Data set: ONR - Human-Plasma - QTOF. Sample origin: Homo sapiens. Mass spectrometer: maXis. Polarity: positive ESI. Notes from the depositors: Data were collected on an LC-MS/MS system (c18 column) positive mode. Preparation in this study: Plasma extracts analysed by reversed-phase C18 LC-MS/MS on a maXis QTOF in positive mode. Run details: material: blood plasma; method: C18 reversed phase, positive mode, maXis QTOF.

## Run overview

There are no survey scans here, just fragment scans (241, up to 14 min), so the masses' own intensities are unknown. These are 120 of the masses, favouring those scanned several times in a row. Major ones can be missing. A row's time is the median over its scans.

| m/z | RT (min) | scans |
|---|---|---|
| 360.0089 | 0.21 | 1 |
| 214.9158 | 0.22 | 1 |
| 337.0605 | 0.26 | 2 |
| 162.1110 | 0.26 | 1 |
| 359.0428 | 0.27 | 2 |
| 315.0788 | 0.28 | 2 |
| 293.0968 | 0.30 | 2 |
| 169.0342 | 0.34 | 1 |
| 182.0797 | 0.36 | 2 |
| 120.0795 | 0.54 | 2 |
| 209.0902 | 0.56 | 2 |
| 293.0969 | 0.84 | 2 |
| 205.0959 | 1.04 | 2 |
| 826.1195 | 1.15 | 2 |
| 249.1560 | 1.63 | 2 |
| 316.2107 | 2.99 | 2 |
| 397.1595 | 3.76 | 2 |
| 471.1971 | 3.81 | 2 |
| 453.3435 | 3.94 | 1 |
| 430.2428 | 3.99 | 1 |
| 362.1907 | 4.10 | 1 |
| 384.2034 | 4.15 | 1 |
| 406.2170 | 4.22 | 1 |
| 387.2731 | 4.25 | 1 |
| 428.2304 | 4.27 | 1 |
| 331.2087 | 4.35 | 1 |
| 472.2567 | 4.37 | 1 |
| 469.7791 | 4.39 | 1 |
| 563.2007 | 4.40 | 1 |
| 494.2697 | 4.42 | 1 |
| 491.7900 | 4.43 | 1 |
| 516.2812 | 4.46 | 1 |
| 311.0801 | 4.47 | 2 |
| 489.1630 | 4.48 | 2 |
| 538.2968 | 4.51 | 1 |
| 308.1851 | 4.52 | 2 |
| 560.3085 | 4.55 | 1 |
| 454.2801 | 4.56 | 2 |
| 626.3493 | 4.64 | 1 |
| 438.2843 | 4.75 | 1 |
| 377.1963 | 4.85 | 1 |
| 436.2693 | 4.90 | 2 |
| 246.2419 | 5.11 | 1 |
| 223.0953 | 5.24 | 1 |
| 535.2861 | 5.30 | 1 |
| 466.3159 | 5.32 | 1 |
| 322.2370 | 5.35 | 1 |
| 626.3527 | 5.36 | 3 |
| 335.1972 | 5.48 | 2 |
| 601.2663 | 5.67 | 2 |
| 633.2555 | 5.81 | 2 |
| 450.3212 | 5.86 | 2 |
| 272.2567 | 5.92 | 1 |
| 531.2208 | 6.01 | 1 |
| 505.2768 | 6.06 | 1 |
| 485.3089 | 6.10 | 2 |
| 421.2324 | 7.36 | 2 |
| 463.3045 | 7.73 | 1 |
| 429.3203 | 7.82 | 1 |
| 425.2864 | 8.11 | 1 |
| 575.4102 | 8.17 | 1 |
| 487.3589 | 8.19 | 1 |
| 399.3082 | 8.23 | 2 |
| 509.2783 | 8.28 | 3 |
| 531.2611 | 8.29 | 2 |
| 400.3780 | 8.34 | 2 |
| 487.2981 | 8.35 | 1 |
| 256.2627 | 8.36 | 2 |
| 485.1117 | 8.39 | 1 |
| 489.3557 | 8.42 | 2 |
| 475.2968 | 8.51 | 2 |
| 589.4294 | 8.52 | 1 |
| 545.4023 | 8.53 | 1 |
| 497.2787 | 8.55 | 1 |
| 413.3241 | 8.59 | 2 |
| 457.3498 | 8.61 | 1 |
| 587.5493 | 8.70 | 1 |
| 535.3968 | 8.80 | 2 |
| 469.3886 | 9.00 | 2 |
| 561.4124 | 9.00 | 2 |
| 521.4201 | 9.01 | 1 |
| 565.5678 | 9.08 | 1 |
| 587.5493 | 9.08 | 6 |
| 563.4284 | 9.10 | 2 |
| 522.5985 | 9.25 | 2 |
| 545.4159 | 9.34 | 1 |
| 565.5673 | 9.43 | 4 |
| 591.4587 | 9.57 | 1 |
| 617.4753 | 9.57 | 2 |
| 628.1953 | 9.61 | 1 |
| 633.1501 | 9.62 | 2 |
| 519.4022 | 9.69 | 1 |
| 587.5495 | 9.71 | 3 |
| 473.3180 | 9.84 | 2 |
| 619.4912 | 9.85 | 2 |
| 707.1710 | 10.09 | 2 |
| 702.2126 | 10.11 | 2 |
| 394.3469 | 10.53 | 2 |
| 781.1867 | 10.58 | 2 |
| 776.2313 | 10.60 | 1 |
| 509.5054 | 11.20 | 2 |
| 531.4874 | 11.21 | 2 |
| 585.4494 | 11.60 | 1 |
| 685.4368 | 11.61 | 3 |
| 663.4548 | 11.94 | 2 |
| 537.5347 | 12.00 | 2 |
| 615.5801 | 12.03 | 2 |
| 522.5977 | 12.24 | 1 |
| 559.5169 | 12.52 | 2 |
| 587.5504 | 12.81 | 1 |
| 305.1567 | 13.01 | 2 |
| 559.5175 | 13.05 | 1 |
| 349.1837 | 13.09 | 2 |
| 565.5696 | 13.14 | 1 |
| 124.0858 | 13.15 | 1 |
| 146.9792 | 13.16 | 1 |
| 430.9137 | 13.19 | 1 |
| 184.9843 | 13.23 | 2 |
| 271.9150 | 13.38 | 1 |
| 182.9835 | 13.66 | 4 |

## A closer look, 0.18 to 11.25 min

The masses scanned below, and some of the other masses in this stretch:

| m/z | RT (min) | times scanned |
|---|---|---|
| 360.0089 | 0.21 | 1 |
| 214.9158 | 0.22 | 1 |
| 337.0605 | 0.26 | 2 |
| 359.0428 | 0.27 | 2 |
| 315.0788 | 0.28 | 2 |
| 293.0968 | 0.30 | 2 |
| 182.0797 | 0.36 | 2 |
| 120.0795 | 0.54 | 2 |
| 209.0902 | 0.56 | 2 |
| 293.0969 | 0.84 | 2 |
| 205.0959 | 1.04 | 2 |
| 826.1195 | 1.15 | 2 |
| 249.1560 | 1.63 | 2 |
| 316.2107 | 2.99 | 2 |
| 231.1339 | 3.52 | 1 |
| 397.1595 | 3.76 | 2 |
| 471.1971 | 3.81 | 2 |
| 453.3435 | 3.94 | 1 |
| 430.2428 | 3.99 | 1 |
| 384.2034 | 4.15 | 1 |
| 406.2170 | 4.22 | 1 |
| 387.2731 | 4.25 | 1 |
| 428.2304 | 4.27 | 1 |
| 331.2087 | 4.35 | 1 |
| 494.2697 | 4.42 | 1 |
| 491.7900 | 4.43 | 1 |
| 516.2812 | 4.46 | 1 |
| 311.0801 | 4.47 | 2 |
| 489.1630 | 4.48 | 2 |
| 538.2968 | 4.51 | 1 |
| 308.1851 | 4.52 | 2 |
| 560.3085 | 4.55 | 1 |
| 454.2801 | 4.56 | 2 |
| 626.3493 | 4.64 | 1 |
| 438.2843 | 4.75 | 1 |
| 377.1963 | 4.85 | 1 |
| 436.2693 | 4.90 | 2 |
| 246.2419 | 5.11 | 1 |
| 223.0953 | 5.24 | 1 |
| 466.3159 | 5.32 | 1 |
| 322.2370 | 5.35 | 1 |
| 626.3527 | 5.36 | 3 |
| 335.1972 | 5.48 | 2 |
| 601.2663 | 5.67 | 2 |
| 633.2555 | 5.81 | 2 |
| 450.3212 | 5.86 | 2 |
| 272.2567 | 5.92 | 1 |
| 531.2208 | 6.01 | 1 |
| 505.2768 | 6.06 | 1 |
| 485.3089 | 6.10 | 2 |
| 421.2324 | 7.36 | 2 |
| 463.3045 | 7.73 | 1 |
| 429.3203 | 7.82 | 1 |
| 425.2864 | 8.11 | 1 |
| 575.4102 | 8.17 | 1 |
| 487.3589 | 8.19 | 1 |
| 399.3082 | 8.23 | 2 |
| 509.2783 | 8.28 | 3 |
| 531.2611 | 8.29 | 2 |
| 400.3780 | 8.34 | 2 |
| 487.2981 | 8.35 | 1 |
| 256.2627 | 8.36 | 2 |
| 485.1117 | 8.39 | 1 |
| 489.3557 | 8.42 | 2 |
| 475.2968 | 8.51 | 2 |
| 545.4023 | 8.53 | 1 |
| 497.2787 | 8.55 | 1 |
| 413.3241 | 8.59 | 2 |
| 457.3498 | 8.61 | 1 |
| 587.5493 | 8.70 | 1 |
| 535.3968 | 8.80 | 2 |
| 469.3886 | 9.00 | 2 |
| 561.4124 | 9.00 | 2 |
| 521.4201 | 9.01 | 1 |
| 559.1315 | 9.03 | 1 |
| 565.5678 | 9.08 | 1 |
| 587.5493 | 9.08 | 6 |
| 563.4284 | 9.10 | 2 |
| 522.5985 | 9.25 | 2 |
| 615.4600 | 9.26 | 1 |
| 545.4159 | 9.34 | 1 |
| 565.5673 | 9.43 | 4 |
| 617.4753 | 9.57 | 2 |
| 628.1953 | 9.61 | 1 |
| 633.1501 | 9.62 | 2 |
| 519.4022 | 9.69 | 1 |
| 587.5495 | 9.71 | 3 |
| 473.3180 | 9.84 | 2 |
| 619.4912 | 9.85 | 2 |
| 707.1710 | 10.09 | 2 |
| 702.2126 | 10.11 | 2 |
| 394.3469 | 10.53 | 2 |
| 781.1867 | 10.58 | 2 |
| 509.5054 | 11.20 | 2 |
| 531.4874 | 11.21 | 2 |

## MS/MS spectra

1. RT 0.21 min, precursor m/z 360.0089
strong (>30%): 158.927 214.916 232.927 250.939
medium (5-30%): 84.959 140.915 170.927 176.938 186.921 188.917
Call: Reads as inorganic or metal-containing ion. Estimated probability 0.80.

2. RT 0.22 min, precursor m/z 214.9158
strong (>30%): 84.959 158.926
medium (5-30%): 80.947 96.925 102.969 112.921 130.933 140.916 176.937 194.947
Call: Reads as inorganic or metal-containing ion. Estimated probability 0.80.

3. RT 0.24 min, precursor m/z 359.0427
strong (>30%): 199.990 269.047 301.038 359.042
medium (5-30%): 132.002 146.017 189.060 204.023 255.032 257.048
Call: Ion formula probably C10H8N8NaO6+. This ion alone may not settle the call. Estimated probability 0.50.

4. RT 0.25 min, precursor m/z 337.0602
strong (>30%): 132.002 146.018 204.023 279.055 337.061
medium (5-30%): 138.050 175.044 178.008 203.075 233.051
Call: Candidate ion formulas, none certain: C13H13N4O5S+, score 0.11.

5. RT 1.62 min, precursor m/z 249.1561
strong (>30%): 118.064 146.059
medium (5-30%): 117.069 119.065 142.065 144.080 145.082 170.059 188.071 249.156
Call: Ion formula probably C12H22N2NaO2+. This ion alone may not settle the call. Much of the strong signal is not assigned to this ion.

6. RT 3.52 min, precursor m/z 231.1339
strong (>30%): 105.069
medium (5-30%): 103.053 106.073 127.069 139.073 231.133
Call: Tentatively 2-N-[(2-methylphenyl)methyl]-1,3,5-triazine-2,4,6-triamine, Cc1ccccc1CNc1nc(N)nc(N)n1 (C11H14N6, [M+H]+). Estimated probability 0.51. Class: Benzene and substituted derivatives.
Ranked candidates for C11H14N6 [M+H]+:
2-N-[(2-methylphenyl)methyl]-1,3,5-triazine-2,4,6-triamine, Cc1ccccc1CNc1nc(N)nc(N)n1 0.51
2-N-[(4-methylphenyl)methyl]-1,3,5-triazine-2,4,6-triamine, Cc1ccc(CNc2nc(N)nc(N)n2)cc1 0.04
something else 0.45

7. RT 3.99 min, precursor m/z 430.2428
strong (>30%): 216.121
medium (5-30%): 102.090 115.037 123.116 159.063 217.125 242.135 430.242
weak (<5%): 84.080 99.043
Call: Likely COC(=O)CCC(=O)OCCN1C(C)(C)CC(OC(=O)CCC(=O)OC)CC1(C)C (C21H35NO8, [M+H]+). Estimated probability 0.78. Class: Carboxylic acids and derivatives.
Fragment ions:
430.242 = precursor
242.135 = C12H20NO4+
216.121 = C10H18NO4+
159.063 = C7H11O4+ (*CCOC(=O)CCC(=O)OC)
123.116 = C9H15+
115.037 = C5H7O3+ (*C(=O)CCC(=O)OC)
102.090 = C5H12NO+
99.043 = C5H7O2+
84.080 = C5H10N+ tetrahydropyridinium (piperidine type)
Ranked candidates for C21H35NO8 [M+H]+:
COC(=O)CCC(=O)OCCN1C(C)(C)CC(OC(=O)CCC(=O)OC)CC1(C)C 0.78
something else 0.22

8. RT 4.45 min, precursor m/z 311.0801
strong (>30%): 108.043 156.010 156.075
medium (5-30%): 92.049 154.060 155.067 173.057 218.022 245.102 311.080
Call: Likely Sulfadimethoxine, COc1cc(NS(=O)(=O)c2ccc(N)cc2)nc(OC)n1 (C12H14N4O4S, [M+H]+). Estimated probability 0.79. Class: Benzene and substituted derivatives.
Fragment ions:
311.080 = precursor
245.102 = C12H13N4O2+ (H2O2S lost)
218.022 = C6H8N3O4S+ (*S(=O)(=O)Nc1cc(OC)nc(OC)n1)
156.075 = C6H10N3O2+ (*Nc1cc(OC)nc(OC)n1)
156.010 = C6H6NO2S+ (*S(=O)(=O)c1ccc(N)cc1)
154.060 = C6H8N3O2+ (*Nc1cc(OC)nc(OC)n1)
108.043 = C6H6NO+
92.049 = C6H6N+ (*c1ccc(N)cc1)
Ranked candidates for C12H14N4O4S [M+H]+:
Sulfadimethoxine, COc1cc(NS(=O)(=O)c2ccc(N)cc2)nc(OC)n1 0.79
sulphamoprine, COc1cc(OC)nc(NS(=O)(=O)c2ccc(N)cc2)n1 0.09
Sulfadoxine, COc1ncnc(NS(=O)(=O)c2ccc(N)cc2)c1OC 0.05
something else 0.07

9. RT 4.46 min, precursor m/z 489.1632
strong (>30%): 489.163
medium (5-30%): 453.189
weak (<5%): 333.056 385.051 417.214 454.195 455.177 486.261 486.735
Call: Ion formula probably C24H31ClNaO7+. A better scan would help confirm this.

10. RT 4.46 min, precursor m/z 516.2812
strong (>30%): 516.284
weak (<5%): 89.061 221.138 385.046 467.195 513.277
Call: Ion formula probably C22H46NO10S+. A better scan would help confirm this.

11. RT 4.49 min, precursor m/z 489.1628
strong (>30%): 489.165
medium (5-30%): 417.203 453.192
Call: Ion formula probably C24H31ClNaO7+. A better scan would help confirm this.

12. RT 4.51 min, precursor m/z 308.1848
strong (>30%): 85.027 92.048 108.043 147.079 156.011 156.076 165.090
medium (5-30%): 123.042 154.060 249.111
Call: Precursor loses C3H9N to 249.111. Candidate ion formulas, none certain: C17H26NO4+, score 0.56. If C17H26NO4+: peaks explained: 249.111 C14H17O4+, 165.090 C10H13O2+, 147.079 C10H11O+, 123.042 C7H7O2+, 108.043 C6H6NO+, 92.048 C6H6N+, 85.027 C4H5O2+.

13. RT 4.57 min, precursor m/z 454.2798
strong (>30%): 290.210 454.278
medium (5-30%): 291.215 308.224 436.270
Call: C24H40NO7+; most likely C24H39NO7 as [M+H]+. No structure assigned. Estimated probability 0.87.
Fragment ions:
454.278 = precursor
290.210 = C18H28NO2+

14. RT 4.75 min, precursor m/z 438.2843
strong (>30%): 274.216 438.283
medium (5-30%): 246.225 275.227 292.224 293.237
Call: Ion formula probably C24H40NO6+. A better scan would help confirm this. Estimated probability 0.71.
Fragment ions:
438.283 = precursor
292.224 = C18H30NO2+
274.216 = C18H28NO+

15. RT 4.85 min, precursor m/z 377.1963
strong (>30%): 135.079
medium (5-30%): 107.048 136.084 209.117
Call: Tentatively Bisphenol A bis(2,3-dihydroxypropyl) ether, CC(C)(c1ccc(OCC(O)CO)cc1)c1ccc(OCC(O)CO)cc1 (C21H28O6, [M+H]+). Estimated probability 0.61. Class: Benzene and substituted derivatives.
Fragment ions:
209.117 = C12H17O3+
135.079 = C9H11O+
107.048 = C7H7O+
Ranked candidates for C21H28O6 [M+H]+:
Bisphenol A bis(2,3-dihydroxypropyl) ether, CC(C)(c1ccc(OCC(O)CO)cc1)c1ccc(OCC(O)CO)cc1 0.61
something else 0.39

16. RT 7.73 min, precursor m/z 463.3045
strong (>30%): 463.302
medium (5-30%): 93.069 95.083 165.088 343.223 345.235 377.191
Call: Candidate ion formulas, none certain: C27H43O6+, score 0.50.

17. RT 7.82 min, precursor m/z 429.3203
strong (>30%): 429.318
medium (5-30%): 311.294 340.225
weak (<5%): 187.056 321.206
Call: Ion formula probably C24H45O6+. A better scan would help confirm this. Estimated probability 0.70.
Fragment ions:
429.318 = precursor
311.294 = C20H39O2+

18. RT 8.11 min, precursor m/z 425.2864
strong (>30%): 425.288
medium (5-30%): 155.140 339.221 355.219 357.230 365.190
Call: Ion formula probably C22H42NaO6+. A better scan would help confirm this.

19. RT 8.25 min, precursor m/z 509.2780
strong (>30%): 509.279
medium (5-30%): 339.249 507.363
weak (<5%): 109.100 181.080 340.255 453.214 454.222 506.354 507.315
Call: Ion formula probably C29H43NaO4P+. This ion alone may not settle the call.

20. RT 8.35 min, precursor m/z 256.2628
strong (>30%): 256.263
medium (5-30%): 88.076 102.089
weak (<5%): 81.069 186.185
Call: [M+H]+ of C16H33NO; probably amylamine-C11:0, CCCCCCCCCCC(=O)NCCCCC or a near isomer. Estimated probability 0.78.
Fragment ions:
256.263 = precursor
186.185 = C11H24NO+ (C5H10 lost)
102.089 = C5H12NO+
88.076 = C4H10NO+
81.069 = C6H9+
Ranked candidates for C16H33NO [M+H]+:
amylamine-C11:0, CCCCCCCCCCC(=O)NCCCCC 0.35
N-tetradecylacetamide, CCCCCCCCCCCCCCNC(C)=O 0.07
N-dodecylbutanamide, CCCCCCCCCCCCNC(=O)CCC 0.05
N-(3-methylbutyl)undecanamide, CCCCCCCCCCC(=O)NCCC(C)C 0.05
something else 0.48

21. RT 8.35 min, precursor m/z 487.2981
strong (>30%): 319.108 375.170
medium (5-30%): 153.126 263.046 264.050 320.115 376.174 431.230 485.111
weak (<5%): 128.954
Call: Tentatively CC(C)(C)c1cc2c(c(C(C)(C)C)c1)OP(=O)(O)Oc1c(cc(C(C)(C)C)cc1C(C)(C)C)C2 (C29H43O4P, [M+H]+). Estimated probability 0.57. Class: Organic phosphoric acids and derivatives.
Fragment ions:
431.230 = C25H36O4P+ (C4H8 lost)
375.170 = C21H28O4P+
319.108 = C17H20O4P+
153.126 = C10H17O+
Ranked candidates for C29H43O4P [M+H]+:
CC(C)(C)c1cc2c(c(C(C)(C)C)c1)OP(=O)(O)Oc1c(cc(C(C)(C)C)cc1C(C)(C)C)C2 0.57
something else 0.43

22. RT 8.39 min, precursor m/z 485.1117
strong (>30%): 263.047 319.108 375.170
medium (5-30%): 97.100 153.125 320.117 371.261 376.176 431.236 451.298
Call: Fragments with one fitting formula: 97.100 C7H13+.

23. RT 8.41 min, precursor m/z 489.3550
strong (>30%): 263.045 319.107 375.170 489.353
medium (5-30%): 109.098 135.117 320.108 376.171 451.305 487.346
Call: Fragments with one fitting formula: 135.117 C10H15+.

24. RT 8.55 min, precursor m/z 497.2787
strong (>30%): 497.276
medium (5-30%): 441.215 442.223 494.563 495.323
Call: C24H41N4O5S+; most likely C24H40N4O5S as [M+H]+. No structure assigned. A better scan would help confirm this. Estimated probability 0.73.
Fragment ions:
497.276 = precursor
441.215 = C20H33N4O5S+ (C4H8 lost)
Ranked candidates for C24H40N4O5S [M+H]+:
Cc1c(C)c(S(=O)(=O)NC(N)=NCCCC(N)C(=O)OC(C)(C)C)c(C)c2c1OC(C)(C)CC2 0.37
Cc1c(C)c(S(=O)(=O)NC(N)=NCCCCNC(=O)OC(C)(C)C)c(C)c2c1OC(C)(C)CC2 0.04
something else 0.59

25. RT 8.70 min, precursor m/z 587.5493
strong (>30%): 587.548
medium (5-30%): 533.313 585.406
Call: Composition C36H72N2NaO2+; not identified further. This ion alone may not settle the call.

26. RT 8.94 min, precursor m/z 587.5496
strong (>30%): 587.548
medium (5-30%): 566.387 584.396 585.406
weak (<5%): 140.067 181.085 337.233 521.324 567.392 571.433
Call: Ion formula probably C36H72N2NaO2+. This ion alone may not settle the call.

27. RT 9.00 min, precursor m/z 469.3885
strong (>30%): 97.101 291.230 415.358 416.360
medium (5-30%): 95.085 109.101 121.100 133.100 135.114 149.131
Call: Ion formula probably C28H53O5+. Estimated probability 0.71.
Fragment ions:
415.358 = C28H47O2+ (3 H2O lost)
149.131 = C11H17+
135.114 = C10H15+
133.100 = C10H13+
121.100 = C9H13+
109.101 = C8H13+
97.101 = C7H13+
95.085 = C7H11+

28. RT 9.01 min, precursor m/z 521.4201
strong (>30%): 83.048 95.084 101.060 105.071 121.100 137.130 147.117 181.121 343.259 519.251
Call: Ion formula probably C32H57O5+. Estimated probability 0.54.
Fragment ions:
181.121 = C11H17O2+
147.117 = C11H15+
137.130 = C10H17+
121.100 = C9H13+
101.060 = C5H9O2+
95.084 = C7H11+
83.048 = C5H7O+

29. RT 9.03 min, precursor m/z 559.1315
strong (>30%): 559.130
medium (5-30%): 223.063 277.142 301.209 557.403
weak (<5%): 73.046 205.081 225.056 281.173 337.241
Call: Reads as siloxane background ion. A better scan would help confirm this. Estimated probability 0.92.

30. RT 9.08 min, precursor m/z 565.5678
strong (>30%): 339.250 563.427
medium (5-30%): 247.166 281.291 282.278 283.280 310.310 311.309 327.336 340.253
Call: Composition C36H73N2O2+; not identified further. Much of the strong signal is not assigned to this ion.

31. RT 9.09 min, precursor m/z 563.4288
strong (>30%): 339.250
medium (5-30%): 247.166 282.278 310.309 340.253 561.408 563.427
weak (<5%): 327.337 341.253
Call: Ion formula probably C32H60NaO6+. A better scan would help confirm this. Estimated probability 0.72.

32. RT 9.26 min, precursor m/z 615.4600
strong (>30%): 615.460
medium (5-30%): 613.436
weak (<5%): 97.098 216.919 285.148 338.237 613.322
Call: Ion formula probably C36H64NaO6+. A better scan would help confirm this.

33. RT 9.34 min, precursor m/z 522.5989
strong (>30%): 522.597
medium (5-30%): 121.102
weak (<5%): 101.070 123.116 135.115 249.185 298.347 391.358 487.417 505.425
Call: Composition C36H76N+; not identified further. A better scan would help confirm this.

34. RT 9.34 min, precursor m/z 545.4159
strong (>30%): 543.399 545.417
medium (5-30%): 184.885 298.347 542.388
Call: Ion formula probably C32H58NaO5+. This ion alone may not settle the call.

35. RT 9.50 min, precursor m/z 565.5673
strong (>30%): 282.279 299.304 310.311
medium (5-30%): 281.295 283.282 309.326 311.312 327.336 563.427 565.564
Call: Composition C36H73N2O2+; not identified further. Estimated probability 1.00. Class: Fatty Acyls.
Fragment ions:
565.564 = precursor
327.336 = C20H43N2O+
309.326 = C20H41N2+
299.304 = C18H39N2O+
282.279 = C18H36NO+
281.295 = C18H37N2+

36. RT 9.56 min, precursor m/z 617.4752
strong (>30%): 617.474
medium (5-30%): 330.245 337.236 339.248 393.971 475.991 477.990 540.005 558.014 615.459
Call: Ion formula probably C36H66NaO6+. A better scan would help confirm this.

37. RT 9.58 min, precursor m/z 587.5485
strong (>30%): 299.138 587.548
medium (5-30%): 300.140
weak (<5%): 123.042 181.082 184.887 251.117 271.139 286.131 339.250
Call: Ion formula probably C36H72N2NaO2+. This ion alone may not settle the call.

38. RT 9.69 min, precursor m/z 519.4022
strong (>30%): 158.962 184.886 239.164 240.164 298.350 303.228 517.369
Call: Ion formula probably C32H55O5+. A better scan would help confirm this. Much of the strong signal is not assigned to this ion.

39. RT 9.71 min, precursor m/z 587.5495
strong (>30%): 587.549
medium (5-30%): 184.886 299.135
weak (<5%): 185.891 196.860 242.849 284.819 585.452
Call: Ion formula probably C36H72N2NaO2+. This ion alone may not settle the call.

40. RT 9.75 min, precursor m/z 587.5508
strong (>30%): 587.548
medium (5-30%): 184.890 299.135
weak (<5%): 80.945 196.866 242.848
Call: Ion formula probably C36H72N2NaO2+. This ion alone may not settle the call.

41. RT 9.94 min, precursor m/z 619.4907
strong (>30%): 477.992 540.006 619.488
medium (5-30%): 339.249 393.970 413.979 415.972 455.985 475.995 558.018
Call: Ion formula probably C36H68NaO6+. This ion alone may not settle the call. Much of the strong signal is not assigned to this ion.

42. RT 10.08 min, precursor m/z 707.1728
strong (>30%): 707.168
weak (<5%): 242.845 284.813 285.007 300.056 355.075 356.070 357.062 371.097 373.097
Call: Reads as siloxane background ion. A better scan would help confirm this. Estimated probability 0.85.

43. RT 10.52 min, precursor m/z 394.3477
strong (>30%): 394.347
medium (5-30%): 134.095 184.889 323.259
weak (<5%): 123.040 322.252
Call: Tentatively DODPA, CC(C)(C)CC(C)(C)c1ccc(Nc2ccc(C(C)(C)CC(C)(C)C)cc2)cc1 (C28H43N, [M+H]+). Estimated probability 0.57. Class: Benzene and substituted derivatives.
Fragment ions:
394.347 = precursor
322.252 = C23H32N+ (C5H12 lost)
134.095 = C9H12N+
Ranked candidates for C28H43N [M+H]+:
DODPA, CC(C)(C)CC(C)(C)c1ccc(Nc2ccc(C(C)(C)CC(C)(C)C)cc2)cc1 0.57
CCC(C)(C)C(C)(C)c1ccc(Nc2ccc(C(C)(C)C(C)(C)CC)cc2)cc1 0.03
something else 0.40

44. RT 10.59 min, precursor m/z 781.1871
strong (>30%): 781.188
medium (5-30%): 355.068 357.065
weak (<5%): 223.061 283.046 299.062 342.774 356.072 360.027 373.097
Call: Reads as siloxane background ion. Estimated probability 0.95.

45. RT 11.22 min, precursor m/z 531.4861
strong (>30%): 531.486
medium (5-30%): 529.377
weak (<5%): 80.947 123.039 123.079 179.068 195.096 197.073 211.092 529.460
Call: Composition C32H64N2NaO2+; not identified further. This ion alone may not settle the call.

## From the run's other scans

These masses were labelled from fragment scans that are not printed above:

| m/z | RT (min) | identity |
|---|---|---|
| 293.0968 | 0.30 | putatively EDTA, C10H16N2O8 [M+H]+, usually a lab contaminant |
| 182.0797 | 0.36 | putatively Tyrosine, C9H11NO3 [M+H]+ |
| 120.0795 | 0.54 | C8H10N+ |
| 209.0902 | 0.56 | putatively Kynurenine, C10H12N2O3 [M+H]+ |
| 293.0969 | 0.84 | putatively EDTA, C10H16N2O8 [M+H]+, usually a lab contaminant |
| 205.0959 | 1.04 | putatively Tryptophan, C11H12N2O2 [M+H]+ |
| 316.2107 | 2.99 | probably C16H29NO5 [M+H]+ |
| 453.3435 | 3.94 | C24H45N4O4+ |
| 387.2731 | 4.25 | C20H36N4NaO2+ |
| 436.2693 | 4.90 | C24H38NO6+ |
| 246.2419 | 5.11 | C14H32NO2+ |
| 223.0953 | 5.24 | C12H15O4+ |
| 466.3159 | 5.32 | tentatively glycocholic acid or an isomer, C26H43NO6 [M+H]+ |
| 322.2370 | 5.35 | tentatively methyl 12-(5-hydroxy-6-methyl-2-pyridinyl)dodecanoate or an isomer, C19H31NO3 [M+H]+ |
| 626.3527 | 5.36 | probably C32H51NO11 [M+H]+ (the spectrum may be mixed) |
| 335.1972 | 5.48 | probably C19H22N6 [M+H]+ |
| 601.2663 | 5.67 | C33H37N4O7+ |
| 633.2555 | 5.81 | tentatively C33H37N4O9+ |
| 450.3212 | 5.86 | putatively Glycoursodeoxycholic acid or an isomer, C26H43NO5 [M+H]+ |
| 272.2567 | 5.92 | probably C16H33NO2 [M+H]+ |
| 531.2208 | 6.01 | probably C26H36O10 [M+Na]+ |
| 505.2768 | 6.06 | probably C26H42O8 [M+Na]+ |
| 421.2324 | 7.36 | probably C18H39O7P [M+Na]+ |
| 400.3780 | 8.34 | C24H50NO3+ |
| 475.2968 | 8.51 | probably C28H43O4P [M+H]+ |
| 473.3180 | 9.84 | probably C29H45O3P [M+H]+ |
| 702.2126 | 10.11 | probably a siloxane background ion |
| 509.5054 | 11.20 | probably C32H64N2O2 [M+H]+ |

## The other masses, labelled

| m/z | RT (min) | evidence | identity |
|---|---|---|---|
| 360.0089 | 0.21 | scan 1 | probably an inorganic or metal-containing ion |
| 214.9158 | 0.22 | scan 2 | probably an inorganic or metal-containing ion |
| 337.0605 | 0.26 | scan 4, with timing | probably [M+2Na-H]+ of the molecule that gives 293.0968 (putatively EDTA), usually a lab contaminant |
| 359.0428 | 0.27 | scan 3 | tentatively C10H8N8NaO6+ |
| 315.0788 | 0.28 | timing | probably [M+Na]+ of the molecule that gives 293.0968 (putatively EDTA), usually a lab contaminant |
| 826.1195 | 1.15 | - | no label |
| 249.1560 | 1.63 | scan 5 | tentatively C12H22N2NaO2+ (the spectrum may be mixed) |
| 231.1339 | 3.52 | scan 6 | tentatively 2-N-[(2-methylphenyl)methyl]-1,3,5-triazine-2,4,6-triamine, C11H14N6 [M+H]+ |
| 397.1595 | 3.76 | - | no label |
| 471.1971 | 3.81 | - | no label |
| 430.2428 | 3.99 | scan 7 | likely COC(=O)CCC(=O)OCCN1C(C)(C)CC(OC(=O)CCC(=O)OC)CC1(C)C, C21H35NO8 [M+H]+, usually a lab contaminant |
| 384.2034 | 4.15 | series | likely a PEG-type polymer or detergent, in a series 44.026 Da apart in neutral mass |
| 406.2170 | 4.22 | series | likely a PEG-type polymer or detergent, in a series 44.026 Da apart in neutral mass |
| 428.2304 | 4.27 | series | likely a PEG-type polymer or detergent, in a series 44.026 Da apart in neutral mass |
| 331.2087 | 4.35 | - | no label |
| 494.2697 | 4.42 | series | likely a PEG-type polymer or detergent, in a series 44.026 Da apart in neutral mass |
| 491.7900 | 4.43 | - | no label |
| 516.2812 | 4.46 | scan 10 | tentatively C22H46NO10S+, in a PEG-type series, so probably a contaminant |
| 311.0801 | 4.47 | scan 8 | likely Sulfadimethoxine, C12H14N4O4S [M+H]+, often an added standard |
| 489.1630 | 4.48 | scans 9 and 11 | tentatively C24H31ClNaO7+ |
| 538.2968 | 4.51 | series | likely a PEG-type polymer or detergent, in a series 44.026 Da apart in neutral mass |
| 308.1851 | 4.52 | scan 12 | no label |
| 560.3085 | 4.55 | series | likely a PEG-type polymer or detergent, in a series 44.026 Da apart in neutral mass |
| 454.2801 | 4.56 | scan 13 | probably C24H39NO7 [M+H]+ |
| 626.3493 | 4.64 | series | likely a PEG-type polymer or detergent, in a series 44.026 Da apart in neutral mass |
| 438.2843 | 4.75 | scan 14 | tentatively C24H40NO6+ |
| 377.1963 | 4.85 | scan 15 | tentatively Bisphenol A bis(2,3-dihydroxypropyl) ether, C21H28O6 [M+H]+, usually a lab contaminant |
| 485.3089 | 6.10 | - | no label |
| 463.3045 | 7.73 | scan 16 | no label |
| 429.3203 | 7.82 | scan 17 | tentatively C24H45O6+ |
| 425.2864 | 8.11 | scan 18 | tentatively C22H42NaO6+ |
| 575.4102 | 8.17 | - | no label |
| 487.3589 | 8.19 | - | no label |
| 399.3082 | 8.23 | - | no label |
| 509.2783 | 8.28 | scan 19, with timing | probably [M+Na]+ of the molecule that gives 487.2981 (C29H43O4P), usually a lab contaminant |
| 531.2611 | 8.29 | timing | probably [M+2Na-H]+ of the molecule that gives 487.2981 (C29H43O4P), usually a lab contaminant |
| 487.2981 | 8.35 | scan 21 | tentatively CC(C)(C)c1cc2c(c(C(C)(C)C)c1)OP(=O)(O)Oc1c(cc(C(C)(C)C)cc1C(C)(C)C)C2, C29H43O4P [M+H]+, usually a lab contaminant |
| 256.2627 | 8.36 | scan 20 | likely amylamine-C11:0 or an isomer, C16H33NO [M+H]+ |
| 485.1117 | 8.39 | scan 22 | no label |
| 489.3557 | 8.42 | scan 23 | no label |
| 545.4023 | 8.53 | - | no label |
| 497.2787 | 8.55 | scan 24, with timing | probably C24H40N4O5S [M+H]+, though it may just be [M+Na]+ of the molecule that gives 475.2968 (C28H43O4P) |
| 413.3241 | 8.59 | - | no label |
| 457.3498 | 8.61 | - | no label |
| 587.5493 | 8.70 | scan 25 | probably C36H72N2NaO2+ |
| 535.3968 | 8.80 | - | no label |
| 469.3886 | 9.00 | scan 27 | tentatively C28H53O5+ |
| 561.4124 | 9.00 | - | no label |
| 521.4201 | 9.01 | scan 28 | tentatively C32H57O5+ |
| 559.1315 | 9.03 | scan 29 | probably a siloxane background ion |
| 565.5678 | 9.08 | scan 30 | probably C36H73N2O2+ (the spectrum may be mixed) |
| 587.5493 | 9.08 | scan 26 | tentatively C36H72N2NaO2+ |
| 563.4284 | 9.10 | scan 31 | tentatively C32H60NaO6+ |
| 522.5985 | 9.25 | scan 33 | probably C36H76N+ |
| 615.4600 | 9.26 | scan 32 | tentatively C36H64NaO6+ |
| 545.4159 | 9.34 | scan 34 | tentatively C32H58NaO5+ |
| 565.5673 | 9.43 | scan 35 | C36H73N2O2+ |
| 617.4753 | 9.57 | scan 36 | tentatively C36H66NaO6+ |
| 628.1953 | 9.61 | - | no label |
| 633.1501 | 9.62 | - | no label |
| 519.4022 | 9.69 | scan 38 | tentatively C32H55O5+ (the spectrum may be mixed) |
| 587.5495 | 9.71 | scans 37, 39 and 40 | tentatively C36H72N2NaO2+ |
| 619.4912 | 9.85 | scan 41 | tentatively C36H68NaO6+ (the spectrum may be mixed) |
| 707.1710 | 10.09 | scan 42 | probably a siloxane background ion |
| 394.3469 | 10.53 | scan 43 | tentatively DODPA, C28H43N [M+H]+, usually a lab contaminant |
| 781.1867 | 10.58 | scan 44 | probably a siloxane background ion |
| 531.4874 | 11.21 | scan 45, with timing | probably [M+Na]+ of the molecule that gives 509.5054 (C32H64N2O2) |

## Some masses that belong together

- At 0.30 min, 3 masses probably come from one molecule, putatively EDTA (C10H16N2O8), usually a lab contaminant: 293.0968 [M+H]+, 315.0788 [M+Na]+ and 337.0605 [M+2Na-H]+.
- At 8.35 min, 3 masses probably come from one molecule, tentatively CC(C)(C)c1cc2c(c(C(C)(C)C)c1)OP(=O)(O)Oc1c(cc(C(C)(C)C)cc1C(C)(C)C)C2 (C29H43O4P), usually a lab contaminant: 487.2981 [M+H]+, 509.2783 [M+Na]+ and 531.2611 [M+2Na-H]+.
- At 11.20 min, 2 masses probably come from one molecule, C32H64N2O2: 509.5054 [M+H]+ and 531.4874 [M+Na]+.